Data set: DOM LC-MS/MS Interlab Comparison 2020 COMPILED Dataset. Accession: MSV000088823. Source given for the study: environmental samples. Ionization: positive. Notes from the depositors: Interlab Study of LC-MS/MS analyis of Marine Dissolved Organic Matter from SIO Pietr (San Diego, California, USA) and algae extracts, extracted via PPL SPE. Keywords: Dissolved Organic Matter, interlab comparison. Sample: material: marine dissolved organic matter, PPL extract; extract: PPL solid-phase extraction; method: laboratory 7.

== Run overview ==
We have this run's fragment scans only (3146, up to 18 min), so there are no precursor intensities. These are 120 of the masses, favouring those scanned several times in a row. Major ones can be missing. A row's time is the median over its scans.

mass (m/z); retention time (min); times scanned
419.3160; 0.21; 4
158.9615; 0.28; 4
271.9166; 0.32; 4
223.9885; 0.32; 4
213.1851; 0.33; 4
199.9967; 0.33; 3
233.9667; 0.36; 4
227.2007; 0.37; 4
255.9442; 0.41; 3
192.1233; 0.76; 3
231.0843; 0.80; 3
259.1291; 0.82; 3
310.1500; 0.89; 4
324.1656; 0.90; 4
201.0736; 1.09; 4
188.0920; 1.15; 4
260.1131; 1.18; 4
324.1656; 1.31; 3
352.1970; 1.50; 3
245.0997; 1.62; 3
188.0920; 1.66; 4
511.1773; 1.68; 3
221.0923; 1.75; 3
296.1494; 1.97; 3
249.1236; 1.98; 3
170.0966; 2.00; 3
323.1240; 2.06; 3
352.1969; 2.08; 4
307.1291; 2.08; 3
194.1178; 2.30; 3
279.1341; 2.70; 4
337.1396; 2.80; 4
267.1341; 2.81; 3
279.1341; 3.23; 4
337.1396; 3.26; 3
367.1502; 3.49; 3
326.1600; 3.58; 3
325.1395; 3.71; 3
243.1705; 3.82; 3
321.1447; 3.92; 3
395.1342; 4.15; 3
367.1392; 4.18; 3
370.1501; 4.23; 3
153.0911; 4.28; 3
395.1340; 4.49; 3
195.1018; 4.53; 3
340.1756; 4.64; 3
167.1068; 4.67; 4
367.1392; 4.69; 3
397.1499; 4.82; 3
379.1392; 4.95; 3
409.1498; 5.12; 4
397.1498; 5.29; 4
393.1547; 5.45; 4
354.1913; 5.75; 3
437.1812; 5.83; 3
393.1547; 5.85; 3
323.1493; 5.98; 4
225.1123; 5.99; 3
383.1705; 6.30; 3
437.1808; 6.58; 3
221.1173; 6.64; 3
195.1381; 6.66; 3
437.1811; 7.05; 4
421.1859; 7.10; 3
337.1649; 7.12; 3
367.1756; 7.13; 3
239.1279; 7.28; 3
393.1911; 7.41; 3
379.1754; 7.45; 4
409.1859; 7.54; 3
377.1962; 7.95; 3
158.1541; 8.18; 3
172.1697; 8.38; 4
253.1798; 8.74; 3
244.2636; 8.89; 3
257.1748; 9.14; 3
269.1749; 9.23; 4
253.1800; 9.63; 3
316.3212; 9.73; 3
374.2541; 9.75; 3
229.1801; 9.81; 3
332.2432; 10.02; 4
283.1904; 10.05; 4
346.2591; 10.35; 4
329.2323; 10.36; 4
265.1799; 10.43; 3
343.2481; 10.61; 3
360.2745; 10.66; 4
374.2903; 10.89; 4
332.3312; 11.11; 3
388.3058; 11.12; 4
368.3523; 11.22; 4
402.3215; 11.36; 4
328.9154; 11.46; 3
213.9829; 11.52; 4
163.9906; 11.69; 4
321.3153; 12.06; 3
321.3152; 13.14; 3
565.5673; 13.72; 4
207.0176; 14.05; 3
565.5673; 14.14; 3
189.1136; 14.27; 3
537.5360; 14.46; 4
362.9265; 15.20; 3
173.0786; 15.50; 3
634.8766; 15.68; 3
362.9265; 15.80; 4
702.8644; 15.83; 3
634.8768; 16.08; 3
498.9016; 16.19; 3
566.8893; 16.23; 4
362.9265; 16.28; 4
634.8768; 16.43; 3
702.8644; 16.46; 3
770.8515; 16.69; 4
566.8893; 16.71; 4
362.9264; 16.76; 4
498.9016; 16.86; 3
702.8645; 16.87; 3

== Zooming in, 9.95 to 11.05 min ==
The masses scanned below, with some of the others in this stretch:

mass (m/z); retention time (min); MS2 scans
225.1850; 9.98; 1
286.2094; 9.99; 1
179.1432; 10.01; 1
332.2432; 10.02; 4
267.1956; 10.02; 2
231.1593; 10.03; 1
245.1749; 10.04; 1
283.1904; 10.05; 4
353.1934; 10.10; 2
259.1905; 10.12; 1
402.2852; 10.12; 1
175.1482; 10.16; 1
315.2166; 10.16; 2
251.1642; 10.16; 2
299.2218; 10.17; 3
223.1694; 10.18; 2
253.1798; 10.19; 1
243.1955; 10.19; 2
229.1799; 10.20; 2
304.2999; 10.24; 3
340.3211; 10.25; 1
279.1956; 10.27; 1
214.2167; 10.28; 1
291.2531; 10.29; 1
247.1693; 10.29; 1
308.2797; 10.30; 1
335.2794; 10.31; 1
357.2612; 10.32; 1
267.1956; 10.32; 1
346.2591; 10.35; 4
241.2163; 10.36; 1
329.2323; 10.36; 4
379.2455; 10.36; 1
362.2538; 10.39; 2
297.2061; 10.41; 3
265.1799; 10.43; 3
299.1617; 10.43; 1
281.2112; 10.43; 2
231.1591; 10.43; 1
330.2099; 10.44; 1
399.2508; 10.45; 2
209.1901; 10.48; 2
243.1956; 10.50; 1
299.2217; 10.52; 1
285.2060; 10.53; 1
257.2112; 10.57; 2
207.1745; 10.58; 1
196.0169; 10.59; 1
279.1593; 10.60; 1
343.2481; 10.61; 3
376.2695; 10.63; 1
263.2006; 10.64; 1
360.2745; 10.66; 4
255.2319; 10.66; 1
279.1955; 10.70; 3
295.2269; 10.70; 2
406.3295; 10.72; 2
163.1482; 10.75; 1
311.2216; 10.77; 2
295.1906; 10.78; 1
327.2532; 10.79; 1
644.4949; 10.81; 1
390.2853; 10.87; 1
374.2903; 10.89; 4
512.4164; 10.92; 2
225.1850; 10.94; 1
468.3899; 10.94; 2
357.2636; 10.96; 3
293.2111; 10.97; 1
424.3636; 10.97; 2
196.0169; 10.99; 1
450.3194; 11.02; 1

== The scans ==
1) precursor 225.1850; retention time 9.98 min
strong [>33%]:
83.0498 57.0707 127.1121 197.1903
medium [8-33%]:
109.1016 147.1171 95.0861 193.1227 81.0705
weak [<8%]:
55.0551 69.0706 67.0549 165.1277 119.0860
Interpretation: Composition C14H25O2+; not identified further. Confidence 1.00.
Assigned peaks: 55.0551: C4H7+; 57.0707: C4H9+; 67.0549: C5H7+; 69.0706: C5H9+; 81.0705: C6H9+; 83.0498: C5H7O+; 95.0861: C7H11+; 109.1016: C8H13+; 119.0860: C9H11+; 127.1121: C8H15O+ loss of C6H10O; 147.1171: C11H15+; 165.1277: C11H17O+ loss of C3H8O; 197.1903: C13H25O+ loss of CO

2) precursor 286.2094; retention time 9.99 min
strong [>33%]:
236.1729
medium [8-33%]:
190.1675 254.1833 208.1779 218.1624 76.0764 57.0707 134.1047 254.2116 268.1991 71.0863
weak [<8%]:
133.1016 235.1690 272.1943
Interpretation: Ion formula probably C16H29O4+. What was isolated is the M+1 isotope of that ion.

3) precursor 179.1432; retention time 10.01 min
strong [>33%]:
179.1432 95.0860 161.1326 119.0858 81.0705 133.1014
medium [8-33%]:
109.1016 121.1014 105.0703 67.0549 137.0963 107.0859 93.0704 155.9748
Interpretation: Composition C12H19O+; not identified further. Confidence 1.00.
Assigned peaks: 67.0549: C5H7+; 81.0705: C6H9+ loss of C6H10O; 93.0704: C7H9+ loss of C5H10O; 95.0860: C7H11+ loss of C5H8O; 105.0703: C8H9+ loss of C4H10O; 107.0859: C8H11+ loss of C4H8O; 109.1016: C8H13+ loss of C4H6O; 119.0858: C9H11+ loss of C3H8O; 121.1014: C9H13+ loss of C3H6O; 133.1014: C10H13+ loss of C2H6O; 137.0963: C9H13O+ loss of C3H6; 161.1326: C12H17+ loss of H2O; 179.1432: precursor

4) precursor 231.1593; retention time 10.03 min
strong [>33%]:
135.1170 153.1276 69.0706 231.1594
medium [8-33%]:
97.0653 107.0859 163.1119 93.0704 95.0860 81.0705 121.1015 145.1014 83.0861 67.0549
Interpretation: Composition C12H23O4+; not identified further. Confidence 1.00.
Assigned peaks: 67.0549: C5H7+; 69.0706: C5H9+; 81.0705: C6H9+; 83.0861: C6H11+; 93.0704: C7H9+; 95.0860: C7H11+; 97.0653: C6H9O+; 107.0859: C8H11+; 121.1015: C9H13+; 135.1170: C10H15+; 145.1014: C11H13+; 153.1276: C10H17O+ loss of C2H6O3; 163.1119: C11H15O+; 231.1594: precursor

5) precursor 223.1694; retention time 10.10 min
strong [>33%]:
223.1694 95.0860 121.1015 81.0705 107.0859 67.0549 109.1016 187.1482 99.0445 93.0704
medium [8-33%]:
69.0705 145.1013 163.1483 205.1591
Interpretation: Composition C14H23O2+; not identified further. Confidence 1.00.
Assigned peaks: 67.0549: C5H7+; 69.0705: C5H9+; 81.0705: C6H9+; 93.0704: C7H9+; 95.0860: C7H11+; 99.0445: C5H7O2+; 107.0859: C8H11+; 109.1016: C8H13+; 121.1015: C9H13+; 145.1013: C11H13+; 163.1483: C12H19+ loss of C2H4O2; 187.1482: C14H19+ loss of 2 H2O; 205.1591: C14H21O+ loss of H2O; 223.1694: precursor

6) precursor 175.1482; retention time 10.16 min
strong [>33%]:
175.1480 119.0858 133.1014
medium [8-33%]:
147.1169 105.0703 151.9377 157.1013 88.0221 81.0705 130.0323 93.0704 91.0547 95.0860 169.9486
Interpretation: Composition C13H19+; not identified further. Confidence 1.00.
Assigned peaks: 81.0705: C6H9+ loss of C7H10; 91.0547: C7H7+ loss of C6H12; 93.0704: C7H9+ loss of C6H10; 95.0860: C7H11+ loss of C6H8; 105.0703: C8H9+ loss of C5H10; 119.0858: C9H11+ loss of C4H8; 133.1014: C10H13+ loss of C3H6; 147.1169: C11H15+ loss of C2H4; 175.1480: precursor
Chance of each structure for C13H20O [M+H-H2O]+: 2,5,5-trimethyl-1,3,6,7-tetrahydronaphthalen-2-ol, CC1(O)CC=C2C(=CCCC2(C)C)C1: 0.12; CC1=CC2=CC(O)CC(C)(C)C2CC1 (in silico): 0.03; other: 0.85

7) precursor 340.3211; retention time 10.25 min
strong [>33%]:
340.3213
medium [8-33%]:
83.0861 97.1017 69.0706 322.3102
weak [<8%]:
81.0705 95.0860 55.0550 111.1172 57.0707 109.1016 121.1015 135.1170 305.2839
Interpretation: Composition C21H42NO2+; not identified further. Confidence 1.00.
Assigned peaks: 55.0550: C4H7+; 57.0707: C4H9+; 69.0706: C5H9+; 81.0705: C6H9+; 83.0861: C6H11+; 95.0860: C7H11+; 97.1017: C7H13+; 109.1016: C8H13+; 111.1172: C8H15+; 121.1015: C9H13+; 135.1170: C10H15+; 340.3213: precursor

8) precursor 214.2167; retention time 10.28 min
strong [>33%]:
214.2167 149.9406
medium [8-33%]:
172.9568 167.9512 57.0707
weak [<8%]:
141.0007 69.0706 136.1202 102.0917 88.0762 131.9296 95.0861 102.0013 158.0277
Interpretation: Ion formula probably C13H28NO+.

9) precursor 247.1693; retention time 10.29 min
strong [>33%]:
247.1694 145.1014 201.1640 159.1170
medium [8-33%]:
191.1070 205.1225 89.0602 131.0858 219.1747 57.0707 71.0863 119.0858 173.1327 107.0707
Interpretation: Composition C16H23O2+; not identified further. Confidence 1.00.
Assigned peaks: 57.0707: C4H9+; 71.0863: C5H11+; 119.0858: C9H11+; 131.0858: C10H11+; 145.1014: C11H13+; 159.1170: C12H15+ loss of C4H8O2; 173.1327: C13H17+ loss of C3H6O2; 191.1070: C12H15O2+ loss of C4H8; 201.1640: C15H21+ loss of CH2O2; 205.1225: C13H17O2+ loss of C3H6; 219.1747: C15H23O+ loss of CO; 247.1694: precursor

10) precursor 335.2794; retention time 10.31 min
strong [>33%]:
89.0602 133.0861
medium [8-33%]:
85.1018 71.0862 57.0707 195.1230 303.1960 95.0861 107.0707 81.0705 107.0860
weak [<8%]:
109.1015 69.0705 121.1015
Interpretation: Ion C18H39O5+, likely [M+H]+ of C18H38O5; structure open. Confidence 0.97. Class: Organooxygen compounds.
Assigned peaks: 57.0707: C4H9+; 69.0705: C5H9+; 71.0862: C5H11+; 81.0705: C6H9+; 85.1018: C6H13+; 95.0861: C7H11+; 107.0707: C4H11O3+; 107.0860: C8H11+; 109.1015: C8H13+; 121.1015: C9H13+; 195.1230: C8H19O5+
Chance of each structure for C18H38O5 [M+H]+: 2-[2-[2-(2-decoxyethoxy)ethoxy]ethoxy]ethanol, CCCCCCCCCCOCCOCCOCCOCCO: 0.27; other: 0.73

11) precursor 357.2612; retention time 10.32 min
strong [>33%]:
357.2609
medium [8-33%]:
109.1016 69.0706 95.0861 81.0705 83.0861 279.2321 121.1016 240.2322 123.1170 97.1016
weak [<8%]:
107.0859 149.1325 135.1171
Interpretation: Comes out with scan 10, and together they fit one molecule, C18H38O5, as [M+H]+ there and [M+Na]+ here. Tentatively 2-[2-[2-(2-decoxyethoxy)ethoxy]ethoxy]ethanol, CCCCCCCCCCOCCOCCOCCOCCO or a related isomer (C18H38O5, [M+Na]+). Confidence 0.61. Class: Organooxygen compounds. Another ion of the same compound would help confirm this.
Assigned peaks: 69.0706: C5H9+; 81.0705: C6H9+; 83.0861: C6H11+; 95.0861: C7H11+; 97.1016: C7H13+; 107.0859: C8H11+; 109.1016: C8H13+; 121.1016: C9H13+; 123.1170: C9H15+; 135.1171: C10H15+; 149.1325: C11H17+; 279.2321: C18H31O2+; 357.2609: precursor

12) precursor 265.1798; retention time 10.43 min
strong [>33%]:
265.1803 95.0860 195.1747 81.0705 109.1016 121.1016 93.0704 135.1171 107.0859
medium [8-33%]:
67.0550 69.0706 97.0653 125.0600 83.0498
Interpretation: Level 3: related to the [M+H-H2O]+ ion of 2-Methyl-6-methylidene-9-propan-2-yl-11-oxatricyclo[6.2.1.01,5]undecan-8-ol, C=C1CC2(O)OC3(CC2C(C)C)C(C)CCC13, with +CH2O2 (+46.0055 Da). That gives C16H25O3+. The formula is firmer than the structure.
Assigned peaks: 67.0550: C5H7+; 69.0706: C5H9+; 81.0705: C6H9+; 83.0498: C5H7O+; 93.0704: C7H9+; 95.0860: C7H11+; 97.0653: C6H9O+; 107.0859: C8H11+; 109.1016: C8H13+; 121.1016: C9H13+; 125.0600: C7H9O2+; 135.1171: C10H15+; 265.1803: precursor

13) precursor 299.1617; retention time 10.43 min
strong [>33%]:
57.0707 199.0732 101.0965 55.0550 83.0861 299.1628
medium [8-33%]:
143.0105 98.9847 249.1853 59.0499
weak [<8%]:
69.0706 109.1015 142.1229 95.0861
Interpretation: Composition C12H28O6P+; not identified further. Confidence 0.99. Class: Organic phosphoric acids and derivatives.
Assigned peaks: 55.0550: C4H7+; 57.0707: C4H9+; 59.0499: C3H7O+; 69.0706: C5H9+; 83.0861: C6H11+; 95.0861: C7H11+; 98.9847: H4O4P+; 101.0965: C6H13O+; 109.1015: C8H13+; 143.0105: C2H8O5P+; 199.0732: C6H16O5P+; 299.1628: precursor

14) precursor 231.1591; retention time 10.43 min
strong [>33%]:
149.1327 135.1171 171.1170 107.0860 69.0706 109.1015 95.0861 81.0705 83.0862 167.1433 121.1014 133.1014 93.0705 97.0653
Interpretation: Composition C12H23O4+; not identified further. May be an in-source fragment. Confidence 1.00.
Assigned peaks: 69.0706: C5H9+; 81.0705: C6H9+; 83.0862: C6H11+; 93.0705: C7H9+; 95.0861: C7H11+; 97.0653: C6H9O+; 107.0860: C8H11+; 109.1015: C8H13+; 121.1014: C9H13+; 133.1014: C10H13+; 135.1171: C10H15+; 149.1327: C11H17+; 167.1433: C11H19O+ loss of CH2O2 + H2O

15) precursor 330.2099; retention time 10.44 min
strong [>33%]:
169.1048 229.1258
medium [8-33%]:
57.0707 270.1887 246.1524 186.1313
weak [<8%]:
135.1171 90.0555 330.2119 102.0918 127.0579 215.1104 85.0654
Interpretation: Ion C17H32NO3S+, likely [M+H]+ of C17H31NO3S; structure open. Confidence 0.92. Class: Carboxylic acids and derivatives.
Assigned peaks: 57.0707: C4H9+; 85.0654: C5H9O+; 90.0555: C3H8NO2+; 102.0918: C5H12NO+; 127.0579: C7H11S+; 135.1171: C10H15+; 169.1048: C10H17S+; 186.1313: C10H20NS+; 215.1104: C11H19O2S+; 229.1258: C12H21O2S+; 246.1524: C12H24NO2S+ loss of C5H8O; 270.1887: C15H28NOS+ loss of C2H4O2; 330.2119: precursor

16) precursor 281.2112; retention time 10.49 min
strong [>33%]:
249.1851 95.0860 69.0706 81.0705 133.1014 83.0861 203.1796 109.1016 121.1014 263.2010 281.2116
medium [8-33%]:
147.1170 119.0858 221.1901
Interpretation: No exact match. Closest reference: Methyl jasmonate, CCC=CCC1C(=O)CCC1CC(=O)OC ([M+H]+ 225.1485), shifted by +56.0626 (+C4H8). That gives C17H28O3 ([M+H]+). The formula is firmer than the structure.
Assigned peaks: 69.0706: C5H9+; 81.0705: C6H9+; 83.0861: C6H11+; 95.0860: C7H11+; 109.1016: C8H13+; 119.0858: C9H11+; 121.1014: C9H13+; 133.1014: C10H13+; 147.1170: C11H15+; 203.1796: C15H23+ loss of C2H6O3; 221.1901: C15H25O+ loss of C2H4O2; 249.1851: C16H25O2+ loss of CH4O; 263.2010: C17H27O2+ loss of H2O; 281.2116: precursor

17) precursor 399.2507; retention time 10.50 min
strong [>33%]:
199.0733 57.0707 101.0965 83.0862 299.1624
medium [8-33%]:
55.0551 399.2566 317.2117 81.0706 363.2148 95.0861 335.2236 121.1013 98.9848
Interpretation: [M+H]+ of C18H39O7P; best candidate, uncertain: Tri(butoxyethyl)phosphate, CCCCOCCOP(=O)(OCCOCCCC)OCCOCCCC. Confidence 0.66.
Assigned peaks: 55.0551: C4H7+; 57.0707: C4H9+; 81.0706: C6H9+; 83.0862: C6H11+; 95.0861: C7H11+; 98.9848: H4O4P+; 101.0965: C6H13O+; 121.1013: C9H13+; 199.0733: C6H16O5P+; 299.1624: C12H28O6P+; 399.2566: precursor
Chance of each structure for C18H39O7P [M+H]+: Tri(butoxyethyl)phosphate, CCCCOCCOP(=O)(OCCOCCCC)OCCOCCCC: 0.66; tris[2-(2-methylpropoxy)ethyl] phosphate, CC(C)COCCOP(=O)(OCCOCC(C)C)OCCOCC(C)C: 0.03; tris(2-butan-2-yloxyethyl) phosphate, CCC(C)OCCOP(=O)(OCCOC(C)CC)OCCOC(C)CC: 0.03; other: 0.28

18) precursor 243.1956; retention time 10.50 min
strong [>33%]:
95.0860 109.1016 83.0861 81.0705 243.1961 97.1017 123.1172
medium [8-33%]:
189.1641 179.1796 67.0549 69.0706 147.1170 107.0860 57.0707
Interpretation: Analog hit: FA 18:2;O | [M+H]+ | delta -54.0470 | -C4H6. That gives C14H26O3 ([M+H]+). The formula is firmer than the structure.
Assigned peaks: 57.0707: C4H9+; 67.0549: C5H7+; 69.0706: C5H9+; 81.0705: C6H9+; 83.0861: C6H11+; 95.0860: C7H11+; 97.1017: C7H13+; 107.0860: C8H11+; 109.1016: C8H13+; 123.1172: C9H15+; 147.1170: C11H15+; 189.1641: C14H21+ loss of 3 H2O; 243.1961: precursor

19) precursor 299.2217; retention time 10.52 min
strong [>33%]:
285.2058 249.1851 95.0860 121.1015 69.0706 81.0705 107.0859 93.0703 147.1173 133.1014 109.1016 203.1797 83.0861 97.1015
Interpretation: Composition C17H31O4+; not identified further. Confidence 1.00.
Assigned peaks: 69.0706: C5H9+; 81.0705: C6H9+; 83.0861: C6H11+; 93.0703: C7H9+; 95.0860: C7H11+; 97.1015: C7H13+; 107.0859: C8H11+; 109.1016: C8H13+; 121.1015: C9H13+; 133.1014: C10H13+; 147.1173: C11H15+; 203.1797: C15H23+; 249.1851: C16H25O2+

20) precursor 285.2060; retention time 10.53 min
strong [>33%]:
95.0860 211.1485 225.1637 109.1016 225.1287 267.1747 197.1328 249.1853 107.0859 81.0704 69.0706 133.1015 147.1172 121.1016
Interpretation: Ion formula probably C16H29O4+. Confidence 0.52.
Assigned peaks: 69.0706: C5H9+; 81.0704: C6H9+; 95.0860: C7H11+; 107.0859: C8H11+; 109.1016: C8H13+; 121.1016: C9H13+; 133.1015: C10H13+; 147.1172: C11H15+; 197.1328: C15H17+; 249.1853: C16H25O2+ loss of 2 H2O

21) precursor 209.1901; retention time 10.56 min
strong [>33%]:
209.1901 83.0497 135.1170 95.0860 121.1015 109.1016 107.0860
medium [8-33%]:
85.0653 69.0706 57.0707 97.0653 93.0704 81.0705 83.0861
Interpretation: Composition C14H25O+; not identified further. Confidence 1.00. Class: Fatty Acyls.
Assigned peaks: 57.0707: C4H9+; 69.0706: C5H9+; 81.0705: C6H9+; 83.0497: C5H7O+; 83.0861: C6H11+; 85.0653: C5H9O+; 93.0704: C7H9+; 95.0860: C7H11+; 97.0653: C6H9O+; 107.0860: C8H11+; 109.1016: C8H13+; 121.1015: C9H13+ loss of C5H12O; 135.1170: C10H15+ loss of C4H10O; 209.1901: precursor

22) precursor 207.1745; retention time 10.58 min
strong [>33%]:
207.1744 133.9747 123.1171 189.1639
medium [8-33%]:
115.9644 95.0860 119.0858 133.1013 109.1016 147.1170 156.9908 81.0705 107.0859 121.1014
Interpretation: Appears at about the same time as scan 18, and the two masses fit one molecule, C14H26O3, as [M+H]+ there and [M+H-2H2O]+ here. The ion is then C14H23O+.
Assigned peaks: 81.0705: C6H9+; 95.0860: C7H11+; 107.0859: C8H11+; 109.1016: C8H13+ loss of C6H10O; 119.0858: C9H11+ loss of C5H12O; 121.1014: C9H13+ loss of C5H10O; 123.1171: C9H15+ loss of C5H8O; 133.1013: C10H13+ loss of C4H10O; 147.1170: C11H15+ loss of C3H8O; 189.1639: C14H21+ loss of H2O; 207.1744: precursor

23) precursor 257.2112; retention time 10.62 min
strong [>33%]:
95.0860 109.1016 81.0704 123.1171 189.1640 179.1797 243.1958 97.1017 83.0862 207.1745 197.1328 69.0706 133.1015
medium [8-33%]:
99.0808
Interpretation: Ion C15H29O3+, likely [M+H]+ of C15H28O3; structure open. Confidence 0.95.
Assigned peaks: 69.0706: C5H9+; 81.0704: C6H9+; 83.0862: C6H11+; 95.0860: C7H11+; 97.1017: C7H13+; 99.0808: C6H11O+; 109.1016: C8H13+; 123.1171: C9H15+; 133.1015: C10H13+; 179.1797: C13H23+ loss of C2H6O3; 189.1640: C14H21+; 207.1745: C14H23O+; 243.1958: C14H27O3+ loss of CH2
Chance of each structure for C15H28O3 [M+H]+: methyl 12-oxotetradecanoate, CCC(=O)CCCCCCCCCCC(=O)OC: 0.15; other: 0.85

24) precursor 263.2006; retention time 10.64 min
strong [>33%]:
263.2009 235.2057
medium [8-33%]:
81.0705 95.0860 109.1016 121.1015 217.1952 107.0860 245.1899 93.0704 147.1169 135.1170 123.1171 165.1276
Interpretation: Composition C17H27O2+; not identified further. Confidence 1.00.
Assigned peaks: 81.0705: C6H9+; 93.0704: C7H9+; 95.0860: C7H11+; 107.0860: C8H11+; 109.1016: C8H13+; 121.1015: C9H13+; 123.1171: C9H15+; 135.1170: C10H15+; 147.1169: C11H15+; 165.1276: C11H17O+ loss of C6H10O; 217.1952: C16H25+ loss of CH2O2; 235.2057: C16H27O+ loss of CO; 245.1899: C17H25O+ loss of H2O; 263.2009: precursor

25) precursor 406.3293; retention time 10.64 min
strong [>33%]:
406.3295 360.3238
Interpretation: Composition C23H45NNaO3+; not identified further. Another ion of the same compound would help confirm this.

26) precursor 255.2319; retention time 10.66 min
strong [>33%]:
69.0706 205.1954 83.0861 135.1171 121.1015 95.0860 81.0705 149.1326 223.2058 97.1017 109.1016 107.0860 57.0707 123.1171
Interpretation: Composition C16H31O2+; not identified further. Confidence 1.00. Class: Fatty Acyls.
Assigned peaks: 57.0707: C4H9+; 69.0706: C5H9+; 81.0705: C6H9+; 83.0861: C6H11+; 95.0860: C7H11+; 97.1017: C7H13+; 107.0860: C8H11+; 109.1016: C8H13+; 121.1015: C9H13+; 123.1171: C9H15+; 135.1171: C10H15+; 205.1954: C15H25+; 223.2058: C15H27O+ loss of CH4O
Chance of each structure for C16H32O3 [M+H-H2O]+: methyl 10-hydroxypentadecanoate, CCCCCC(O)CCCCCCCCC(=O)OC: 0.06; methyl 8-hydroxypentadecanoate, CCCCCCCC(O)CCCCCCC(=O)OC: 0.05; methyl 7-hydroxypentadecanoate, CCCCCCCCC(O)CCCCCC(=O)OC: 0.05; methyl 9-hydroxypentadecanoate, CCCCCCC(O)CCCCCCCC(=O)OC: 0.05; other: 0.79

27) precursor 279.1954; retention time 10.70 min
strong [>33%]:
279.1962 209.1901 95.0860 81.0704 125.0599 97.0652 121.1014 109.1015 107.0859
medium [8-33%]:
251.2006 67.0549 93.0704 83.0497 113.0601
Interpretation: Level 3: related to FA 18:4, with +O -CH2 (+1.9793 Da). Formula C17H26O3, [M+H]+. The link is tentative.
Assigned peaks: 67.0549: C5H7+; 81.0704: C6H9+; 83.0497: C5H7O+; 93.0704: C7H9+; 95.0860: C7H11+; 97.0652: C6H9O+; 107.0859: C8H11+; 109.1015: C8H13+; 113.0601: C6H9O2+; 121.1014: C9H13+; 125.0599: C7H9O2+; 279.1962: precursor

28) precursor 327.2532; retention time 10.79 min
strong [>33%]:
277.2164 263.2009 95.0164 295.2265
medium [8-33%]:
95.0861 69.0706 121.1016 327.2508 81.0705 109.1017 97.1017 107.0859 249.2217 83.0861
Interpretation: Ion C19H35O4+, likely [M+H]+ of C19H34O4; structure open. Confidence 0.71.
Assigned peaks: 69.0706: C5H9+; 81.0705: C6H9+; 83.0861: C6H11+; 95.0861: C7H11+; 97.1017: C7H13+; 107.0859: C8H11+; 109.1017: C8H13+; 121.1016: C9H13+; 249.2217: C17H29O+ loss of C2H6O3; 263.2009: C17H27O2+; 277.2164: C18H29O2+; 327.2508: precursor

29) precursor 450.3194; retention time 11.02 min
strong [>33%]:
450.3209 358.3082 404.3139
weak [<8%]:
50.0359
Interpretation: Ion formula probably C24H45NNaO5+. Confidence 0.51.
Assigned peaks: 358.3082: C22H41NNaO+ loss of C2H4O4; 404.3139: C23H43NNaO3+ loss of CH2O2; 450.3209: precursor

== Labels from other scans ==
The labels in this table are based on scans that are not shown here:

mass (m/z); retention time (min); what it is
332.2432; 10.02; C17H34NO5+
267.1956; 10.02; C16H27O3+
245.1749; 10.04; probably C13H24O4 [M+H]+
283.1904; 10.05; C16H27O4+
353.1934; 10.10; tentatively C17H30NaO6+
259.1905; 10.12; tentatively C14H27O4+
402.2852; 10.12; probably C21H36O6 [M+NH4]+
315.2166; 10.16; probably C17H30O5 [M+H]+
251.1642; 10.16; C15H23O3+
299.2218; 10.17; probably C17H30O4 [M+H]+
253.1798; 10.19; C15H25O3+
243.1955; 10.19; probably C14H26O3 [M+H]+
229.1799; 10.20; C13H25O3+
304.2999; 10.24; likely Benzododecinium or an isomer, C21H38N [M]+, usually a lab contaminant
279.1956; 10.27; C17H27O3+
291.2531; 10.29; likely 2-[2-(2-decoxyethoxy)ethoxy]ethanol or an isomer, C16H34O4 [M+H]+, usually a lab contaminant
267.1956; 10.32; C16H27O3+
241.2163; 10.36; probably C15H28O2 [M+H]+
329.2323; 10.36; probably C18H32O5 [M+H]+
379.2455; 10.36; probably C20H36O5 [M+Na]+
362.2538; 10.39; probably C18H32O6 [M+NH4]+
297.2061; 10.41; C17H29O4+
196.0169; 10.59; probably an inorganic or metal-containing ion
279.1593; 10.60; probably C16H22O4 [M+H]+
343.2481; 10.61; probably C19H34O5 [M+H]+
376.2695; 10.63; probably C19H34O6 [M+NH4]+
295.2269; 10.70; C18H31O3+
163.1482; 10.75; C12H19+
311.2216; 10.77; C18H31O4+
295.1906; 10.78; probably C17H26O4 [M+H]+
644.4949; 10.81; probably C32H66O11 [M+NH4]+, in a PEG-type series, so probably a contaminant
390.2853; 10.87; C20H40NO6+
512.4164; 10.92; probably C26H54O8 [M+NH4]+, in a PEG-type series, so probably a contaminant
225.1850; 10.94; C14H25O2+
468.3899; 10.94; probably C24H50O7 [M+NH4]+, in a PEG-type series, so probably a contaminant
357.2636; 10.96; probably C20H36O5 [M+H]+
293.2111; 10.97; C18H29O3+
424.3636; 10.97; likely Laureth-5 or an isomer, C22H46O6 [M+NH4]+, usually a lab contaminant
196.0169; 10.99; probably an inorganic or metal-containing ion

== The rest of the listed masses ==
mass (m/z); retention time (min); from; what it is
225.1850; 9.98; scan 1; C14H25O2+
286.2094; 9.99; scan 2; perhaps an isotope peak of C16H29O4+
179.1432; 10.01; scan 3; C12H19O+
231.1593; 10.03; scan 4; C12H23O4+
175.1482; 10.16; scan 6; C13H19+
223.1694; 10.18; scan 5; C14H23O2+
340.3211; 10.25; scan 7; C21H42NO2+
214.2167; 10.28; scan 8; tentatively C13H28NO+
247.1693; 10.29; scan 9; C16H23O2+
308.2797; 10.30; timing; probably [M+NH4]+ of the molecule that gives 291.2531 (likely 2-[2-(2-decoxyethoxy)ethoxy]ethanol or an isomer), usually a lab contaminant
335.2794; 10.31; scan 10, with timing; probably [M+H]+ of the molecule that gives 357.2612 (C18H38O5), usually a lab contaminant
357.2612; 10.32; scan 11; tentatively 2-[2-[2-(2-decoxyethoxy)ethoxy]ethoxy]ethanol or an isomer, C18H38O5 [M+Na]+, usually a lab contaminant
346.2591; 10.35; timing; probably [M+NH4]+ of the molecule that gives 329.2323 (C18H32O5)
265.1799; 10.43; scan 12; C16H25O3+
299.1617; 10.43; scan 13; C12H28O6P+
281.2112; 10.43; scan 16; probably C17H28O3 [M+H]+
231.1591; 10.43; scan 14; C12H23O4+
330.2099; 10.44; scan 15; probably C17H31NO3S [M+H]+
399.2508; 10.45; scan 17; tentatively Tri(butoxyethyl)phosphate, C18H39O7P [M+H]+, usually a lab contaminant
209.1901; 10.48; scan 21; C14H25O+
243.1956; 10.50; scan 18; probably C14H26O3 [M+H]+
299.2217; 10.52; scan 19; C17H31O4+
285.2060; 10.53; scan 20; tentatively C16H29O4+
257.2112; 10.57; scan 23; probably C15H28O3 [M+H]+
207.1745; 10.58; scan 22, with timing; probably [M+H-2H2O]+ of the molecule that gives 243.1956 (C14H26O3)
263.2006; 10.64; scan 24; C17H27O2+
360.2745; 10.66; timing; probably [M+NH4]+ of the molecule that gives 343.2481 (C19H34O5)
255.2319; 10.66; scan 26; C16H31O2+
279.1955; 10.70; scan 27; probably C17H26O3 [M+H]+
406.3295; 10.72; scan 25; probably C23H45NNaO3+
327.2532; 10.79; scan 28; probably C19H34O4 [M+H]+
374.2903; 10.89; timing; probably [M+NH4]+ of the molecule that gives 357.2636 (C20H36O5)
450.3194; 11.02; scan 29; tentatively C24H45NNaO5+

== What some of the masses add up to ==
- At 10.29 min, 2 masses probably come from one molecule, likely 2-[2-(2-decoxyethoxy)ethoxy]ethanol or an isomer (C16H34O4), usually a lab contaminant: 291.2531 [M+H]+ and 308.2797 [M+NH4]+.
- At 10.32 min, 2 masses probably come from one molecule, tentatively 2-[2-[2-(2-decoxyethoxy)ethoxy]ethoxy]ethanol or an isomer (C18H38O5), usually a lab contaminant: 357.2612 [M+Na]+ and 335.2794 [M+H]+.
- At 10.36 min, 2 masses probably come from one molecule, C18H32O5: 329.2323 [M+H]+ and 346.2591 [M+NH4]+.
- At 10.50 min, 2 masses probably come from one molecule, C14H26O3: 243.1956 [M+H]+ and 207.1745 [M+H-2H2O]+.
- At 10.61 min, 2 masses probably come from one molecule, C19H34O5: 343.2481 [M+H]+ and 360.2745 [M+NH4]+.
- At 10.96 min, 2 masses probably come from one molecule, C20H36O5: 357.2636 [M+H]+ and 374.2903 [M+NH4]+.